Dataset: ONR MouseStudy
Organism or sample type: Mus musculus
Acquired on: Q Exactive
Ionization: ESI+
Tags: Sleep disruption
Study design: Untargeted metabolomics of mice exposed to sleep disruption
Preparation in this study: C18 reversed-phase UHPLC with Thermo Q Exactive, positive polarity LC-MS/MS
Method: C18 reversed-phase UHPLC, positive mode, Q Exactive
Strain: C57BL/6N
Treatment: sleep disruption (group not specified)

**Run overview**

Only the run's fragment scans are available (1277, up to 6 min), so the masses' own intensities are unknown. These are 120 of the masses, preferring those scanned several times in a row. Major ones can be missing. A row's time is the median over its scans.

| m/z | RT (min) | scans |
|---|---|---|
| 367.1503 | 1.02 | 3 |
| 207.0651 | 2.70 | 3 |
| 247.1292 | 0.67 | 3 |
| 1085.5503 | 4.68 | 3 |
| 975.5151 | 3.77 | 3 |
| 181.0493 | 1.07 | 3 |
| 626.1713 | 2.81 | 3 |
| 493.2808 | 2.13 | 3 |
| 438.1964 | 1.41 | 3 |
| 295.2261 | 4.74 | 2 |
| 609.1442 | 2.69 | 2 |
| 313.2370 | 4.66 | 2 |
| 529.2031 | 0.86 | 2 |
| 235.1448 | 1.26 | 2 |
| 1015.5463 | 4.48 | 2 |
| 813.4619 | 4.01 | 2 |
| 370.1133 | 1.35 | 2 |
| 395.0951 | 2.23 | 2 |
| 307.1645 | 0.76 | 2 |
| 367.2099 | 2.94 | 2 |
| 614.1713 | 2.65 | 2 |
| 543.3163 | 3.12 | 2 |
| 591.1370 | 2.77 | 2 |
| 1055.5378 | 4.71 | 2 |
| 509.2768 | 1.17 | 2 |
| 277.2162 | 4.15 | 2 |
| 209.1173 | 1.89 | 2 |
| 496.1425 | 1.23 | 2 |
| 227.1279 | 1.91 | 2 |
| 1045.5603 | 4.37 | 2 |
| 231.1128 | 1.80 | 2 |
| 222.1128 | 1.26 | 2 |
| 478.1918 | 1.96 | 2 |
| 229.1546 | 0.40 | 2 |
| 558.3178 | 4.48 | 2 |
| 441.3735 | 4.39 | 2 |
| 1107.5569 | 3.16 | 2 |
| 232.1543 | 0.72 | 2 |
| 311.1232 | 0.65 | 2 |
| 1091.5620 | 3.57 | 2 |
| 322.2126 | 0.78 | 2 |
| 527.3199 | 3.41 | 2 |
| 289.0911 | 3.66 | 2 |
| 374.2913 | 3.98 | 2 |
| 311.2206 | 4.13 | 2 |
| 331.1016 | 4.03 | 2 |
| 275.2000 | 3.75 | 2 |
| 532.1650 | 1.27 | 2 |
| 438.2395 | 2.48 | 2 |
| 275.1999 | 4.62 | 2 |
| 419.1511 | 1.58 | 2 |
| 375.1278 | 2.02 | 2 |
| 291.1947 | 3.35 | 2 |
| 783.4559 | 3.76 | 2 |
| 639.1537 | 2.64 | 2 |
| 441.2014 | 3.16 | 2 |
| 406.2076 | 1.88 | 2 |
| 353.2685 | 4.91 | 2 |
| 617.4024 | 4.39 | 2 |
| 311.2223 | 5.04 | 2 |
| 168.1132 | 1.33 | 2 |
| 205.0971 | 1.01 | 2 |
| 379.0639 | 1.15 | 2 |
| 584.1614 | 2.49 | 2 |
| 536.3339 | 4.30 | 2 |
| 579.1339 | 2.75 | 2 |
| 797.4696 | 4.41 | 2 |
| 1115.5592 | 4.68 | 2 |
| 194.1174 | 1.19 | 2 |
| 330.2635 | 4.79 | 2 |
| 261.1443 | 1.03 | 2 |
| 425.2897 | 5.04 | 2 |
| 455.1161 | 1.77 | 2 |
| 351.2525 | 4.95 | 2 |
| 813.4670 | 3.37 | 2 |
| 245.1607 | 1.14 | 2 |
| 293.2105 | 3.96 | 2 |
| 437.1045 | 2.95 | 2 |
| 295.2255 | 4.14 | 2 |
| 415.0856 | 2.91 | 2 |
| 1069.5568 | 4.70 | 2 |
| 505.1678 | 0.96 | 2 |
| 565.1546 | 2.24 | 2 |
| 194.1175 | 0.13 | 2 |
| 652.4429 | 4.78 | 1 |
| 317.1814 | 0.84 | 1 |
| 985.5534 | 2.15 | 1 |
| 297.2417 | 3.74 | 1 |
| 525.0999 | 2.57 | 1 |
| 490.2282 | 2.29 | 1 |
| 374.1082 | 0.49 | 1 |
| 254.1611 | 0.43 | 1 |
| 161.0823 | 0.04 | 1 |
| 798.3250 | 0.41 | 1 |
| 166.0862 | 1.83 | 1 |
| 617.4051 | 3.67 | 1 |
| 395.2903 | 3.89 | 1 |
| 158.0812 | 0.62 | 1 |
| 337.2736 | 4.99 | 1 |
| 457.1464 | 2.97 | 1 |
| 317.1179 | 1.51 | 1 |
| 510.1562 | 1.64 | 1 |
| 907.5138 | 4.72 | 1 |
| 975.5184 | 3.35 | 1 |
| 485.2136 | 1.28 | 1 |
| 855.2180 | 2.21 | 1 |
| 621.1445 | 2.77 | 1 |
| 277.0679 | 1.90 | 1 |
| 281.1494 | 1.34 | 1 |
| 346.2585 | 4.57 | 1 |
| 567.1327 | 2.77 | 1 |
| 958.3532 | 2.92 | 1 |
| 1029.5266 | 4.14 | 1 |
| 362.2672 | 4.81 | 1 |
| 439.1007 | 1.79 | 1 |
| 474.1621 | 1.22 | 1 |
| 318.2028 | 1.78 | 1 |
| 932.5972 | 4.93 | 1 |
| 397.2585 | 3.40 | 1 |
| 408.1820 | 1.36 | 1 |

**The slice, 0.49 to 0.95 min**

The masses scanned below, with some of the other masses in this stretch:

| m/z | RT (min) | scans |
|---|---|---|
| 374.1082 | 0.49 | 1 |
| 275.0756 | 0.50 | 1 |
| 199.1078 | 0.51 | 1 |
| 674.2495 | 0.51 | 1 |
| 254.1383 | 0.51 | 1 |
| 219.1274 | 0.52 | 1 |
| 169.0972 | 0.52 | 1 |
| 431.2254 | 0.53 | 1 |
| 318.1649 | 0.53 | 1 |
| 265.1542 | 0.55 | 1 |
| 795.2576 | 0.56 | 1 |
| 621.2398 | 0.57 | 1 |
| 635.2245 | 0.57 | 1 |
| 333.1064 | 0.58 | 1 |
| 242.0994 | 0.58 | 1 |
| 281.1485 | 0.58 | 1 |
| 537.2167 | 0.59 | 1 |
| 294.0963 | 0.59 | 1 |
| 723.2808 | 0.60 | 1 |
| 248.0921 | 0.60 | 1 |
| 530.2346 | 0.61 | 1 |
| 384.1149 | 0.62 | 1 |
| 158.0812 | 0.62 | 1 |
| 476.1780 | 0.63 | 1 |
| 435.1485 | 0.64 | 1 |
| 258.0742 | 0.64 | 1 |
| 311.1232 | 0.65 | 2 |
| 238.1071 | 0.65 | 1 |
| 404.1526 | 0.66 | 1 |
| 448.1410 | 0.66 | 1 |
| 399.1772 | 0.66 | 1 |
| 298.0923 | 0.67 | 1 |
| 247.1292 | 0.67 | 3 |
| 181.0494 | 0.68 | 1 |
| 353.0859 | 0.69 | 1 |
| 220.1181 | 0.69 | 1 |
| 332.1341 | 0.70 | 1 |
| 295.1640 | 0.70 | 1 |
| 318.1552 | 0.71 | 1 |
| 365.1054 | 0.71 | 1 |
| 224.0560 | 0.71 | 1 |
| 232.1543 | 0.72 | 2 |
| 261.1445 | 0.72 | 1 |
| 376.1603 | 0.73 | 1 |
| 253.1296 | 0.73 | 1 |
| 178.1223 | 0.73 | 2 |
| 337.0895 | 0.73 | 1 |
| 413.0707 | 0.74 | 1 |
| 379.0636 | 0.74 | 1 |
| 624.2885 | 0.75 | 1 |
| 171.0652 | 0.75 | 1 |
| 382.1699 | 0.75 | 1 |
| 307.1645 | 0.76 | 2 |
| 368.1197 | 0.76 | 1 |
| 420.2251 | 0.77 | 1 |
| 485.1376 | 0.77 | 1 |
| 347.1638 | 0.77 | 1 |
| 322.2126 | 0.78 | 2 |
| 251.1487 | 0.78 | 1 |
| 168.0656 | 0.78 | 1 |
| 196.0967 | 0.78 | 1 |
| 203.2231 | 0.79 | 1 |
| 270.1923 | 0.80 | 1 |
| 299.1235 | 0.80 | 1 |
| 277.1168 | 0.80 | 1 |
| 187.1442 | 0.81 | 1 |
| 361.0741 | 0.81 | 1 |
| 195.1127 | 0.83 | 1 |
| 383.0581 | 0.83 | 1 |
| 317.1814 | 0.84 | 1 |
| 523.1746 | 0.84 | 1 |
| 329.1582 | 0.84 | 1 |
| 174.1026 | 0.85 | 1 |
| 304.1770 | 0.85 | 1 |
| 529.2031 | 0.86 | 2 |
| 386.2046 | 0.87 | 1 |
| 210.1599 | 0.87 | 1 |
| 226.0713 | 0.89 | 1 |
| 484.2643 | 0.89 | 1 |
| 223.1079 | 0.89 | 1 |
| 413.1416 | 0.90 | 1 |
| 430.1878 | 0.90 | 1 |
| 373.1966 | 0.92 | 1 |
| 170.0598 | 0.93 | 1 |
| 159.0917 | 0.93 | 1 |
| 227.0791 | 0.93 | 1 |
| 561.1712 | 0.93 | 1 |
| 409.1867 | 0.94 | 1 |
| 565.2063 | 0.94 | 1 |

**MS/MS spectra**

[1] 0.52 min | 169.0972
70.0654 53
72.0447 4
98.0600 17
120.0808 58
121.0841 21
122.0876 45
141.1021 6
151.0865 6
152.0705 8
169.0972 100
Ion C8H13N2O2+, likely [M+H]+ of C8H12N2O2; structure open.

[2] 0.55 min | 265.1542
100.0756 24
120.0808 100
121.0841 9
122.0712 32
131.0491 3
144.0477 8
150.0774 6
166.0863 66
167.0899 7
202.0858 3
[M+H]+ of C14H20N2O3; a weak lead is 2-(5-aminopentanoylamino)-3-phenylpropanoic acid, NCCCCC(=O)NC(Cc1ccccc1)C(=O)O or something close to it. Class: Carboxylic acids and derivatives.
Assigned peaks: 100.0756 C5H10NO+ (C9H11NO2 lost); 120.0808 C8H10N+ (C6H11NO3 lost); 166.0863 C9H12NO2+ (C5H9NO lost)
Candidates for C14H20N2O3 [M+H]+, with the chance of each: 2-(5-aminopentanoylamino)-3-phenylpropanoic acid, NCCCCC(=O)NC(Cc1ccccc1)C(=O)O: 24%; 2-(4-aminopentanoylamino)-3-phenylpropanoic acid, CC(N)CCC(=O)NC(Cc1ccccc1)C(=O)O: 11%; 2-[(4-amino-2-methylbutanoyl)amino]-3-phenylpropanoic acid, CC(CCN)C(=O)NC(Cc1ccccc1)C(=O)O: 4%; other: 61%

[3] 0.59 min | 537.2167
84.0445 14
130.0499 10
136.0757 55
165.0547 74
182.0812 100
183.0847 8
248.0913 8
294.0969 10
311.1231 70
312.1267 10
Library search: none. No formula scored well. By mass alone: 130.0499 C5H8NO3+, 84.0445 C4H6NO+.

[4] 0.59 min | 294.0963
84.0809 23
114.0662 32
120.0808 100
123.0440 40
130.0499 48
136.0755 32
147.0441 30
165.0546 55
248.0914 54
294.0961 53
Best ion formula, uncertain: C14H16NO6+.
Assigned peaks: 84.0809 C5H10N+; 120.0808 C8H10N+ (C6H6O6 lost); 123.0440 C7H7O2+ (C7H9NO4 lost); 130.0499 C5H8NO3+ (C9H8O3 lost); 136.0755 C8H10NO+ (C6H6O5 lost); 147.0441 C9H7O2+ (C5H9NO4 lost); 165.0546 C9H9O3+ (C5H7NO3 lost); 248.0914 C13H14NO4+ (CH2O2 lost); 294.0961 precursor

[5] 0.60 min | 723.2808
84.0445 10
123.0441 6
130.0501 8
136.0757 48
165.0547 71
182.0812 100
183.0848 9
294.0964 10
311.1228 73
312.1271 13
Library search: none. No formula scored well. By mass alone: 130.0501 C5H8NO3+, 84.0445 C4H6NO+.

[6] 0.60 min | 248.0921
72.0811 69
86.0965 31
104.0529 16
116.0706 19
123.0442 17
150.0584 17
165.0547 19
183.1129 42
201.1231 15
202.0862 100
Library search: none. No formula scored well. Neutral losses: CH2O2 to 202.0862. By mass alone: 123.0442 C7H7O2+, 116.0706 C5H10NO2+.

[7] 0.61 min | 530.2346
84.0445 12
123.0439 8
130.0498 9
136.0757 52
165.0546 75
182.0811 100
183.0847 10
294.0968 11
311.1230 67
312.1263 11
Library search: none. No formula scored well. By mass alone: 130.0498 C5H8NO3+, 84.0445 C4H6NO+.

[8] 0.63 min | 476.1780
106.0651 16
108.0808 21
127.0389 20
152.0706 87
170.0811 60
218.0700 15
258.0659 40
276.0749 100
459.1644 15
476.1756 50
Composition C20H30NO12+; not identified further.
Assigned peaks: 106.0651 C7H8N+; 108.0808 C7H10N+; 127.0389 C6H7O3+; 152.0706 C8H10NO2+; 170.0811 C8H12NO3+; 476.1756 precursor

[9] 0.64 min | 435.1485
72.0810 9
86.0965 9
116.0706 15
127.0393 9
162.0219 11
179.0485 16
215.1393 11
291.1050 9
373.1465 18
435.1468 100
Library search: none. Tentative formulas, best first: C23H23N4O3S+ 0.14. By mass alone: 127.0393 C6H7O3+, 116.0706 C5H10NO2+, 86.0965 C5H12N+, 72.0810 C4H10N+. Commonly read as 86.0965 (leucine or isoleucine immonium), though other structures fit.

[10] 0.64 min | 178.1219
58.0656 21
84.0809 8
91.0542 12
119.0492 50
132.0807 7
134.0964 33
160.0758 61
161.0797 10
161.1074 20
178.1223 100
Composition C11H16NO+; not identified further.
Assigned peaks: 58.0656 C3H8N+ (C8H8O lost); 84.0809 C5H10N+ (C6H6O lost); 91.0542 C7H7+ (C4H9NO lost); 119.0492 C8H7O+ (C3H9N lost); 132.0807 C9H10N+ (C2H6O lost); 134.0964 C9H12N+ (C2H4O lost); 178.1223 precursor
Candidates for C11H16NO [M]+, with the chance of each: (2-formylphenyl)methyl-trimethylazanium, C[N+](C)(C)Cc1ccccc1C=O: 40%; trimethyl(phenacyl)azanium, C[N+](C)(C)CC(=O)c1ccccc1: 23%; other: 37%

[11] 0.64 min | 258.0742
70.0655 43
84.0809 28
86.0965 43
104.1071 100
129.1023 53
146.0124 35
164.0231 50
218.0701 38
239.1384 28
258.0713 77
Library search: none. No formula scored well. By mass alone: 104.1071 C5H14NO+, 86.0965 C5H12N+, 84.0809 C5H10N+, 70.0655 C4H8N+. Commonly read as 104.1071 (choline), 86.0965 (leucine or isoleucine immonium), 84.0809 (lysine or pipecolate immonium), though other structures fit.

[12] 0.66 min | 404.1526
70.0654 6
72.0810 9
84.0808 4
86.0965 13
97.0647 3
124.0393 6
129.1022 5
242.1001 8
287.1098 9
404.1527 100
Best ion formula, uncertain: C15H27NNaO10+. This ion alone may not settle the call.
Assigned peaks: 70.0654 C4H8N+; 72.0810 C4H10N+; 84.0808 C5H10N+; 86.0965 C5H12N+; 97.0647 C6H9O+; 124.0393 C6H6NO2+; 242.1001 C9H17NNaO5+ (C6H10O5 lost); 287.1098 C11H20NaO7+ (C4H7NO3 lost); 404.1527 precursor

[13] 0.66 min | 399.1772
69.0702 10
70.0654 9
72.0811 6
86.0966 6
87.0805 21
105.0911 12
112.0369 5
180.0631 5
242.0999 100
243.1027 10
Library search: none. Tentative formulas, best first: C18H27N2O8+ 0.10. By mass alone: 105.0911 C5H13O2+, 86.0966 C5H12N+, 72.0811 C4H10N+, 70.0654 C4H8N+, 69.0702 C5H9+.

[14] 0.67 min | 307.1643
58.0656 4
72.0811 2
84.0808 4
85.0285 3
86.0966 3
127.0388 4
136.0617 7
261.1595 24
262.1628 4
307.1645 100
Best ion formula, uncertain: C16H23N2O4+. This scan alone may not settle the call.
Assigned peaks: 58.0656 C3H8N+; 72.0811 C4H10N+; 84.0808 C5H10N+; 85.0285 C4H5O2+; 86.0966 C5H12N+; 127.0388 C6H7O3+ (C10H16N2O lost); 261.1595 C15H21N2O2+ (CH2O2 lost); 307.1645 precursor

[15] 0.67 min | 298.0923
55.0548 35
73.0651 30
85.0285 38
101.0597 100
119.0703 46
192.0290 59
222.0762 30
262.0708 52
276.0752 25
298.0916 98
Best ion formula, uncertain: C13H16NO7+. This scan alone may not settle the call.
Assigned peaks: 55.0548 C4H7+; 73.0651 C4H9O+; 85.0285 C4H5O2+; 101.0597 C5H9O2+ (C8H7NO5 lost); 119.0703 C5H11O3+ (C8H5NO4 lost); 192.0290 C9H6NO4+ (C4H10O3 lost); 222.0762 C11H12NO4+ (C2H4O3 lost); 262.0708 C13H12NO5+ (2 H2O lost); 298.0916 precursor

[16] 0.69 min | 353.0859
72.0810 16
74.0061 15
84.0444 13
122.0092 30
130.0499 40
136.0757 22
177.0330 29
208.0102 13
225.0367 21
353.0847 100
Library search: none. Tentative formulas, best first: C10H18N4O8P+ 0.14. By mass alone: 130.0499 C5H8NO3+, 84.0444 C4H6NO+, 72.0810 C4H10N+. Commonly read as 84.0444 (glutamate or glutamine fragment), though other structures fit.

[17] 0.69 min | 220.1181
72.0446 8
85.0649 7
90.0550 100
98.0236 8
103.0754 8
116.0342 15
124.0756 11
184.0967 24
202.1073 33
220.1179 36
Neutral formula C9H17NO5 ([M+H]+); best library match pantothenic acid, SMILES CC(C)(CO)C(O)C(=O)NCCC(=O)O. (Organic oxygen compounds > Organooxygen compounds).
Assigned peaks: 72.0446 C3H6NO+ (C6H12O4 lost); 85.0649 C5H9O+ (C4H9NO4 lost); 90.0550 C3H8NO2+ (C6H10O3 lost); 98.0236 C4H4NO2+; 103.0754 C5H11O2+ from *C(O)C(C)(C)CO; 116.0342 C4H6NO3+ from *C(=O)NCCC(=O)O; 124.0756 C7H10NO+; 184.0967 C9H14NO3+ (2 H2O lost); 202.1073 C9H16NO4+ (H2O lost); 220.1179 precursor

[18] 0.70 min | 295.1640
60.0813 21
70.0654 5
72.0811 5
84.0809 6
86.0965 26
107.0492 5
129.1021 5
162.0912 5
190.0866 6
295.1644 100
Best ion formula, uncertain: C15H23N2O4+. This scan alone may not settle the call.
Assigned peaks: 60.0813 C3H10N+; 70.0654 C4H8N+; 72.0811 C4H10N+; 84.0809 C5H10N+; 86.0965 C5H12N+; 107.0492 C7H7O+ (C8H16N2O3 lost); 129.1021 C6H13N2O+ (C9H10O3 lost); 162.0912 C10H12NO+ (C5H11NO3 lost); 190.0866 C11H12NO2+ (C4H11NO2 lost); 295.1644 precursor

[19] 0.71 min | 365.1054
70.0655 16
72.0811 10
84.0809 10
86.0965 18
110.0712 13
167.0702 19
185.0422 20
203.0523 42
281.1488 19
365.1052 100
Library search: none. No formula scored well. Neutral losses: C6H10O5 to 203.0523, C6H12O6 to 185.0422. By mass alone: 110.0712 C5H8N3+, 86.0965 C5H12N+, 84.0809 C5H10N+, 72.0811 C4H10N+, 70.0655 C4H8N+. Commonly read as 110.0712 (histidine immonium), 86.0965 (leucine or isoleucine immonium), 84.0809 (lysine or pipecolate immonium), though other structures fit.

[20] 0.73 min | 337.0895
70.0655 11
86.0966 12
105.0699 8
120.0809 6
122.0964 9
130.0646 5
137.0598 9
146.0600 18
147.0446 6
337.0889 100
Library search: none. No formula scored well. By mass alone: 130.0646 C9H8N+, 122.0964 C8H12N+, 120.0809 C8H10N+, 105.0699 C8H9+, 86.0966 C5H12N+, 70.0655 C4H8N+. Commonly read as 130.0646 (indole methylene), 120.0809 (phenylalanine immonium), 86.0966 (leucine or isoleucine immonium), though other structures fit.

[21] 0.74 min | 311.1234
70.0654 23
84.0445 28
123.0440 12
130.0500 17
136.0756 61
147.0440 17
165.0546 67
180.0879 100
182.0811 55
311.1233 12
[M+H]+ of C14H18N2O6, probably Glutamyltyrosine, NC(CCC(=O)NC(Cc1ccc(O)cc1)C(=O)O)C(=O)O. Class: Carboxylic acids and derivatives.
Assigned peaks: 70.0654 C4H8N+; 84.0445 C4H6NO+; 123.0440 C7H7O2+ (C7H12N2O4 lost); 130.0500 C5H8NO3+ from *C(=O)CCC(N)C(=O)O; 136.0756 C8H10NO+ tyrosine immonium; 147.0440 C9H7O2+ (C5H12N2O4 lost); 165.0546 C9H9O3+ from *C(Cc1ccc(O)cc1)C(=O)O; 182.0811 C9H12NO3+ from *NC(Cc1ccc(O)cc1)C(=O)O; 311.1233 precursor
Candidates for C14H18N2O6 [M+H]+, with the chance of each: Glutamyltyrosine, NC(CCC(=O)NC(Cc1ccc(O)cc1)C(=O)O)C(=O)O: 89%; other: 11%

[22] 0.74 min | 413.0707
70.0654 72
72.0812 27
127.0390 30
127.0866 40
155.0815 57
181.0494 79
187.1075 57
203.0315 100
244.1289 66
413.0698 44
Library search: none. Tentative formulas, best first: C11H18N4O11P+ 0.60. Top candidate: [M+H]+ of C11H17N4O11P. If C11H18N4O11P+: assigned product ions: 244.1289 C10H18N3O4+, 203.0315 C4H12O7P+, 187.1075 C8H15N2O3+, 155.0815 C7H11N2O2+, 127.0866 C6H11N2O+, 127.0390 C6H7O3+, 72.0812 C4H10N+, 70.0654 C4H8N+.

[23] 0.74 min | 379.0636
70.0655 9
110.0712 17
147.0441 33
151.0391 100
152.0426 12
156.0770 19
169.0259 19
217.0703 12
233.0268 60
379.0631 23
[M+Na]+ of C15H16O10, probably Coumaroyl + C6H9O8, O=C(C=Cc1ccc(O)cc1)OC(C(=O)O)C(O)C(O)C(O)C(=O)O.
Assigned peaks: 147.0441 C9H7O2+ coumaroyl acylium; 151.0391 C8H7O3+; 169.0259 C9H6NaO2+; 217.0703 C9H13O6+ (C6H3NaO4 lost); 233.0268 C6H10NaO8+ (C9H6O2 lost); 379.0631 precursor
Candidates for C15H16O10 [M+Na]+, with the chance of each: Coumaroyl + C6H9O8, O=C(C=Cc1ccc(O)cc1)OC(C(=O)O)C(O)C(O)C(O)C(=O)O: 81%; other: 19%

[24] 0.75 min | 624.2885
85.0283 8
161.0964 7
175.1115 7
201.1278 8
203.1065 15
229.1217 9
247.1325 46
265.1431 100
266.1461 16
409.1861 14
Best ion formula, uncertain: C27H46NO15+.
Assigned peaks: 85.0283 C4H5O2+; 161.0964 C11H13O+; 175.1115 C12H15O+; 201.1278 C14H17O+; 203.1065 C13H15O2+; 229.1217 C15H17O2+; 247.1325 C15H19O3+; 265.1431 C15H21O4+

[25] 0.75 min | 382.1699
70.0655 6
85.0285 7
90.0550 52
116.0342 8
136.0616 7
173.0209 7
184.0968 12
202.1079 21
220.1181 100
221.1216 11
[M+H]+ of C15H27NO10; a weak lead is CC(C)(COC1OC(CO)C(O)C(O)C1O)C(O)C(=O)NCCC(=O)O or something close to it. Class: Fatty Acyls.
Assigned peaks: 70.0655 C4H8N+; 85.0285 C4H5O2+; 90.0550 C3H8NO2+; 116.0342 C4H6NO3+; 184.0968 C9H14NO3+ (C6H14O7 lost); 202.1079 C9H16NO4+ (C6H12O6 lost); 220.1181 C9H18NO5+ (C6H10O5 lost)
Candidates for C15H27NO10 [M+H]+, with the chance of each: CC(C)(COC1OC(CO)C(O)C(O)C1O)C(O)C(=O)NCCC(=O)O: 22%; other: 78%

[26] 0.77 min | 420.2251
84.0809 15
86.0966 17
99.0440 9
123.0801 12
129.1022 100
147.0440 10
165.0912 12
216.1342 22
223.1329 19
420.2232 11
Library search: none. No formula scored well. By mass alone: 86.0966 C5H12N+, 84.0809 C5H10N+. Commonly read as 86.0966 (leucine or isoleucine immonium), 84.0809 (lysine or pipecolate immonium), though other structures fit.

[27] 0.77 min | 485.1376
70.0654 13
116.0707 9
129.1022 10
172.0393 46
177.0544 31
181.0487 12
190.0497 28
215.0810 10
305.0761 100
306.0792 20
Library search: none. Tentative formulas, best first: C24H25N2O7S+ 0.13; C18H26N2NaO12+ 0.09. Neutral losses: C6H12O6 to 305.0761. By mass alone: 116.0707 C5H10NO2+, 70.0654 C4H8N+.

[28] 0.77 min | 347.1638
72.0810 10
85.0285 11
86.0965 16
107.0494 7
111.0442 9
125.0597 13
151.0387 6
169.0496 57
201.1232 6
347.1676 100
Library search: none. Tentative formulas, best first: C15H27N2O5S+ 0.20. By mass alone: 111.0442 C6H7O2+, 107.0494 C7H7O+, 86.0965 C5H12N+, 85.0285 C4H5O2+, 72.0810 C4H10N+. Commonly read as 86.0965 (leucine or isoleucine immonium), though other structures fit.

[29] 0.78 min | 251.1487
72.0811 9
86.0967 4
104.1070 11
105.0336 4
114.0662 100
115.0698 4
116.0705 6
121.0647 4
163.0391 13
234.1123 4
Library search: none. No formula scored well. By mass alone: 116.0705 C5H10NO2+, 104.1070 C5H14NO+, 72.0811 C4H10N+.

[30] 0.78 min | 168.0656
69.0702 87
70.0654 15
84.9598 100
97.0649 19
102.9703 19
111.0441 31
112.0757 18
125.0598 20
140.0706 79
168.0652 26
Best ion formula, uncertain: C8H10NO3+.
Assigned peaks: 69.0702 C5H9+ (C3HNO3 lost); 70.0654 C4H8N+ (C4H2O3 lost); 97.0649 C6H9O+ (C2HNO2 lost); 111.0441 C6H7O2+ (C2H3NO lost); 112.0757 C6H10NO+ (C2O2 lost); 125.0598 C7H9O2+ (HNCO lost); 140.0706 C7H10NO2+ (CO lost); 168.0652 precursor

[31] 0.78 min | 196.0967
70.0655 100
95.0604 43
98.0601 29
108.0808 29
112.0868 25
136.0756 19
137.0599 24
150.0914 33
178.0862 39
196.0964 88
Ion C10H14NO3+, likely [M+H]+ of C10H13NO3; structure open.
Assigned peaks: 70.0655 C4H8N+ (C6H6O3 lost); 98.0601 C5H8NO+ (C5H6O2 lost); 108.0808 C7H10N+ (C3H4O3 lost); 136.0756 C8H10NO+ (C2H4O2 lost); 137.0599 C8H9O2+ (C2H5NO lost); 150.0914 C9H12NO+ (CH2O2 lost); 178.0862 C10H12NO2+ (H2O lost); 196.0964 precursor
Candidates for C10H13NO3 [M+H]+, with the chance of each: N-Acetyldopamine, CC(=O)NCCc1ccc(O)c(O)c1: 30%; 1-pent-4-ynoylpyrrolidine-2-carboxylic acid, C#CCCC(=O)N1CCCC1C(=O)O: 15%; 2-[(E)-3-(dimethylamino)prop-2-enoyl]cyclopentane-1,3-dione, CN(C)C=CC(=O)C1C(=O)CCC1=O: 6%; other: 49%

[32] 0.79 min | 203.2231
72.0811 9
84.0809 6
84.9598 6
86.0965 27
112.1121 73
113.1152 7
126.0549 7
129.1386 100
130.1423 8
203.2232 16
C10H26N4, seen as [M+H]+; assigned to Spermine, NCCCNCCCCNCCCN. Class: Organonitrogen compounds. This scan alone may not settle the call.
Assigned peaks: 72.0811 C4H10N+ (C6H17N3 lost); 84.0809 C5H10N+; 86.0965 C5H12N+ (C5H15N3 lost); 129.1386 C7H17N2+ from *CCCCNCCCN; 203.2232 precursor
Candidates for C10H26N4 [M+H]+, with the chance of each: Spermine, NCCCNCCCCNCCCN: 91%; other: 9%

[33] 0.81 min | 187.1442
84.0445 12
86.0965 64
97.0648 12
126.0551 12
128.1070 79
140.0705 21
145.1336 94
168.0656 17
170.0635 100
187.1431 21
[M+H]+ of C9H18N2O2, probably N-(5-acetamidopentyl)acetamide, CC(=O)NCCCCCNC(C)=O. Class: Carboxylic acids and derivatives.
Assigned peaks: 84.0445 C4H6NO+ (C5H13NO lost); 86.0965 C5H12N+ (C4H7NO2 lost); 97.0648 C6H9O+ (C3H10N2O lost); 128.1070 C7H14NO+ from *CCCCCNC(C)=O; 145.1336 C7H17N2O+ (C2H2O lost); 187.1431 precursor
Candidates for C9H18N2O2 [M+H]+, with the chance of each: N-(5-acetamidopentyl)acetamide, CC(=O)NCCCCCNC(C)=O: 90%; other: 10%

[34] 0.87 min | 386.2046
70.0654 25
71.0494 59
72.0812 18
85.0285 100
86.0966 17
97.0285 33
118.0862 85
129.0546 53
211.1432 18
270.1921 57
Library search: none. No formula scored well. By mass alone: 118.0862 C5H12NO2+, 86.0966 C5H12N+, 85.0285 C4H5O2+, 72.0812 C4H10N+, 71.0494 C4H7O+, 70.0654 C4H8N+. Commonly read as 86.0966 (leucine or isoleucine immonium), 70.0654 (proline immonium), though other structures fit.

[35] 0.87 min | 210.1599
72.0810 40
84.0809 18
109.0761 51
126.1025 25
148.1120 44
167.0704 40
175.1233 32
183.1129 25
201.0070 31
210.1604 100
Best ion formula, uncertain: C11H20N3O+.
Assigned peaks: 72.0810 C4H10N+ (C7H10N2O lost); 84.0809 C5H10N+ (C6H10N2O lost); 109.0761 C6H9N2+ (C5H11NO lost); 126.1025 C6H12N3+ (C5H8O lost); 148.1120 C10H14N+ (CH6N2O lost); 175.1233 C11H15N2+ (H2O + NH3 lost); 210.1604 precursor

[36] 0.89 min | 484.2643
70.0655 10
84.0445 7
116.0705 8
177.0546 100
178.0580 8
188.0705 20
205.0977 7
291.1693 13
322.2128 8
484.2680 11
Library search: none. Tentative formulas, best first: C23H38N3O8+ 0.12. By mass alone: 116.0705 C5H10NO2+, 84.0445 C4H6NO+, 70.0655 C4H8N+.

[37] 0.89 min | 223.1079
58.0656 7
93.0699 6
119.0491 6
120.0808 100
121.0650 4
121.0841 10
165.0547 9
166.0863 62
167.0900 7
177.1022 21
C11H14N2O3, seen as [M+H]+. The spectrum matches Glycyl-L-phenylalanine, NCC(=O)NC(Cc1ccccc1)C(=O)O (MSI level 2). Class: Carboxylic acids and derivatives.
Assigned peaks: 58.0656 C3H8N+ (C8H7NO3 lost); 93.0699 C7H9+ from *Cc1ccccc1; 119.0491 C8H7O+ (C3H8N2O2 lost); 120.0808 C8H10N+ phenylalanine immonium; 121.0650 C8H9O+ (C3H6N2O2 lost); 165.0547 C9H9O3+ (C2H6N2 lost); 166.0863 C9H12NO2+ from *NC(Cc1ccccc1)C(=O)O; 177.1022 C10H13N2O+ (CH2O2 lost)

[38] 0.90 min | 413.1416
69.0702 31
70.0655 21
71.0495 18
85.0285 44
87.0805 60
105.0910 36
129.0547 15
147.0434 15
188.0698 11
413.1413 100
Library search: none. Tentative formulas, best first: C14H25N2O12+ 0.14. By mass alone: 129.0547 C6H9O3+, 105.0910 C5H13O2+, 85.0285 C4H5O2+, 71.0495 C4H7O+, 70.0655 C4H8N+, 69.0702 C5H9+. Commonly read as 70.0655 (proline immonium), though other structures fit.

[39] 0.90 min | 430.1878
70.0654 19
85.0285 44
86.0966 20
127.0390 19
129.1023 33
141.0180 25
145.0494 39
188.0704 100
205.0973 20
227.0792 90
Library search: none. No formula scored well. By mass alone: 86.0966 C5H12N+, 85.0285 C4H5O2+, 70.0654 C4H8N+. Commonly read as 86.0966 (leucine or isoleucine immonium), 70.0654 (proline immonium), though other structures fit.

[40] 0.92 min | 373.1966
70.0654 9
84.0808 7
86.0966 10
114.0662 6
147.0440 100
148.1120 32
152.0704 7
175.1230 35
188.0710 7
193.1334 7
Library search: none. No formula scored well. By mass alone: 148.1120 C10H14N+, 86.0966 C5H12N+, 84.0808 C5H10N+, 70.0654 C4H8N+.

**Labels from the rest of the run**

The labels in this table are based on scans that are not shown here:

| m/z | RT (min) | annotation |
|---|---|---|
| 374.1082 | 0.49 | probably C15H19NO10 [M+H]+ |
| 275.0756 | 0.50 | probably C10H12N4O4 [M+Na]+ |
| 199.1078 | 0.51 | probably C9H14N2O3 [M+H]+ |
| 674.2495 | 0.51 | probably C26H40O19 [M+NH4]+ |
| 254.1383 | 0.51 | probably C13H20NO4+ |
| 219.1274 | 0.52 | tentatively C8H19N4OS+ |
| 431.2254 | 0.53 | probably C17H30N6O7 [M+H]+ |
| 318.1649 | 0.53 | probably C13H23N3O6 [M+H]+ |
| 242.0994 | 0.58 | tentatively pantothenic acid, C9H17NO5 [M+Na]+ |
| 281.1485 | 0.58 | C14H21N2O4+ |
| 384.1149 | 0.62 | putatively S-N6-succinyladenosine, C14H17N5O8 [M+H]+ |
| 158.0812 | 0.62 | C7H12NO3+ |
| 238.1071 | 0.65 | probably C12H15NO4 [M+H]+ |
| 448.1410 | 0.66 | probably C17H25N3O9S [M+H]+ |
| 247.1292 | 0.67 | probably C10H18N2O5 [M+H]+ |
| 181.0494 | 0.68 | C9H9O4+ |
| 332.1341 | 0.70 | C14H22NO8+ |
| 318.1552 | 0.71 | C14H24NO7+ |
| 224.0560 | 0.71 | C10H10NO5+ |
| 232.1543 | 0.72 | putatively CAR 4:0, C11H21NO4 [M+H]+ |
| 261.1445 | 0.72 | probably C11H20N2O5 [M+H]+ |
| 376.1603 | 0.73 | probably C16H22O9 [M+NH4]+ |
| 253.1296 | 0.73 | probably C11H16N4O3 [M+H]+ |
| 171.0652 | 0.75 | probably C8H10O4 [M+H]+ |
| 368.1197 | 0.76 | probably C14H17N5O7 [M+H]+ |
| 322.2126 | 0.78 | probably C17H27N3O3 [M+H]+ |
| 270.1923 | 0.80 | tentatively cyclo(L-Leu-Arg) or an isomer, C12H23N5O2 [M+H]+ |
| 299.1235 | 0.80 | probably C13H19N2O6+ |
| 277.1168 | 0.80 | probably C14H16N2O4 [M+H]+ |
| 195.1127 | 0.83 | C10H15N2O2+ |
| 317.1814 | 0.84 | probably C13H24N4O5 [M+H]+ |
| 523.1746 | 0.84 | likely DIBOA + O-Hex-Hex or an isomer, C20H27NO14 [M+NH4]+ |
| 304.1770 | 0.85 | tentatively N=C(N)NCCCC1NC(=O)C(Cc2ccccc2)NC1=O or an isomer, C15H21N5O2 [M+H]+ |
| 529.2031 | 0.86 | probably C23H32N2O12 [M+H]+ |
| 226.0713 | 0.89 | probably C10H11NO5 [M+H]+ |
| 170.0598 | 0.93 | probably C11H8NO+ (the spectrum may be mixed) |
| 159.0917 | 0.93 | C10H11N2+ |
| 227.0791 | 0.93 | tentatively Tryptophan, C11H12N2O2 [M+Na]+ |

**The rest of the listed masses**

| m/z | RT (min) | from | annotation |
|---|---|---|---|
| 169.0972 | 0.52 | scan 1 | probably C8H12N2O2 [M+H]+ |
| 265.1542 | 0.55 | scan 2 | tentatively 2-(5-aminopentanoylamino)-3-phenylpropanoic acid or an isomer, C14H20N2O3 [M+H]+ |
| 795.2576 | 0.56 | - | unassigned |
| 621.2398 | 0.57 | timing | probably [2M+H]+ of the molecule that gives 311.1232 (likely Glutamyltyrosine) |
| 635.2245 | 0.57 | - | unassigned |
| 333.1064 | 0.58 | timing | probably [M+Na]+ of the molecule that gives 311.1232 (likely Glutamyltyrosine) |
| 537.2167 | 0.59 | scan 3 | unassigned |
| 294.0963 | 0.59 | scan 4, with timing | probably [M+H-NH3]+ of the molecule that gives 311.1232 (likely Glutamyltyrosine) |
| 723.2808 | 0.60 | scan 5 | unassigned |
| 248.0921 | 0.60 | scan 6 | unassigned |
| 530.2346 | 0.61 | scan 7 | unassigned |
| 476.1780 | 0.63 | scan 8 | C20H30NO12+ |
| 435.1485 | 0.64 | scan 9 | unassigned |
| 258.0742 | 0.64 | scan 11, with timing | probably [M+K]+ of the molecule that gives 220.1181 (putatively pantothenic acid) |
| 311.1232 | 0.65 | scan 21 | likely Glutamyltyrosine, C14H18N2O6 [M+H]+ |
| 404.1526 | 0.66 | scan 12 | tentatively C15H27NNaO10+ |
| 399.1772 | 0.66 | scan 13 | unassigned |
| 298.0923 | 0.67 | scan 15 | tentatively C13H16NO7+ |
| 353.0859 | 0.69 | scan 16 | unassigned |
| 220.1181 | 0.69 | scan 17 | putatively pantothenic acid, C9H17NO5 [M+H]+ |
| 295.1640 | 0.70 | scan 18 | tentatively C15H23N2O4+ |
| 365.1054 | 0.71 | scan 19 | unassigned |
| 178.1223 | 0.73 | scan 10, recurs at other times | C11H16NO+ (perhaps background, or a peak's tail) |
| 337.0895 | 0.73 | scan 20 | unassigned |
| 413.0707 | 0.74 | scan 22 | unassigned |
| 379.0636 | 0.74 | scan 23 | likely Coumaroyl + C6H9O8, C15H16O10 [M+Na]+ |
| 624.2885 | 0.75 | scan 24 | tentatively C27H46NO15+ |
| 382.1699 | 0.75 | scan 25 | tentatively CC(C)(COC1OC(CO)C(O)C(O)C1O)C(O)C(=O)NCCC(=O)O or an isomer, C15H27NO10 [M+H]+ |
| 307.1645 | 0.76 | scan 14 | tentatively C16H23N2O4+ |
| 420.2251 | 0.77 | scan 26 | unassigned |
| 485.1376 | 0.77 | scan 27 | unassigned |
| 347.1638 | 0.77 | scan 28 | unassigned |
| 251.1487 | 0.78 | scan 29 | unassigned |
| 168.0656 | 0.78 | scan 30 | tentatively C8H10NO3+ |
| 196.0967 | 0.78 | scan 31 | probably C10H13NO3 [M+H]+ |
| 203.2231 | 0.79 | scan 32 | likely Spermine, C10H26N4 [M+H]+ |
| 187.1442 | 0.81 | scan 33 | likely N-(5-acetamidopentyl)acetamide, C9H18N2O2 [M+H]+ |
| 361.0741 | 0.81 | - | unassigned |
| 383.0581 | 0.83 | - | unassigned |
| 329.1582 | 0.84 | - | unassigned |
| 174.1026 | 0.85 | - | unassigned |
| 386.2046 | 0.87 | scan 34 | unassigned |
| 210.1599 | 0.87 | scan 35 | tentatively C11H20N3O+ |
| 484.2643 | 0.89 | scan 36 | unassigned |
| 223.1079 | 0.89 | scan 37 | putatively Glycyl-L-phenylalanine, C11H14N2O3 [M+H]+ |
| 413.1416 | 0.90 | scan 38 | unassigned |
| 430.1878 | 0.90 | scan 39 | unassigned |
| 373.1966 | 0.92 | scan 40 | unassigned |
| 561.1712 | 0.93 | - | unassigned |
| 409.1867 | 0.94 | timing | probably [2M+H]+ of the molecule that gives 227.0791 (tentatively Tryptophan) |
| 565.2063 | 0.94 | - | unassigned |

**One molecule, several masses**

- At 0.65 min, 4 masses probably come from one molecule, likely Glutamyltyrosine (C14H18N2O6): 311.1232 [M+H]+, 333.1064 [M+Na]+, 621.2398 [2M+H]+ and 294.0963 [M+H-NH3]+.
- At 0.69 min, 2 masses probably come from one molecule, putatively pantothenic acid (C9H17NO5): 220.1181 [M+H]+ and 258.0742 [M+K]+.
- At 0.93 min, 2 masses probably come from one molecule, tentatively Tryptophan (C11H12N2O2): 227.0791 [M+Na]+ and 409.1867 [2M+H]+.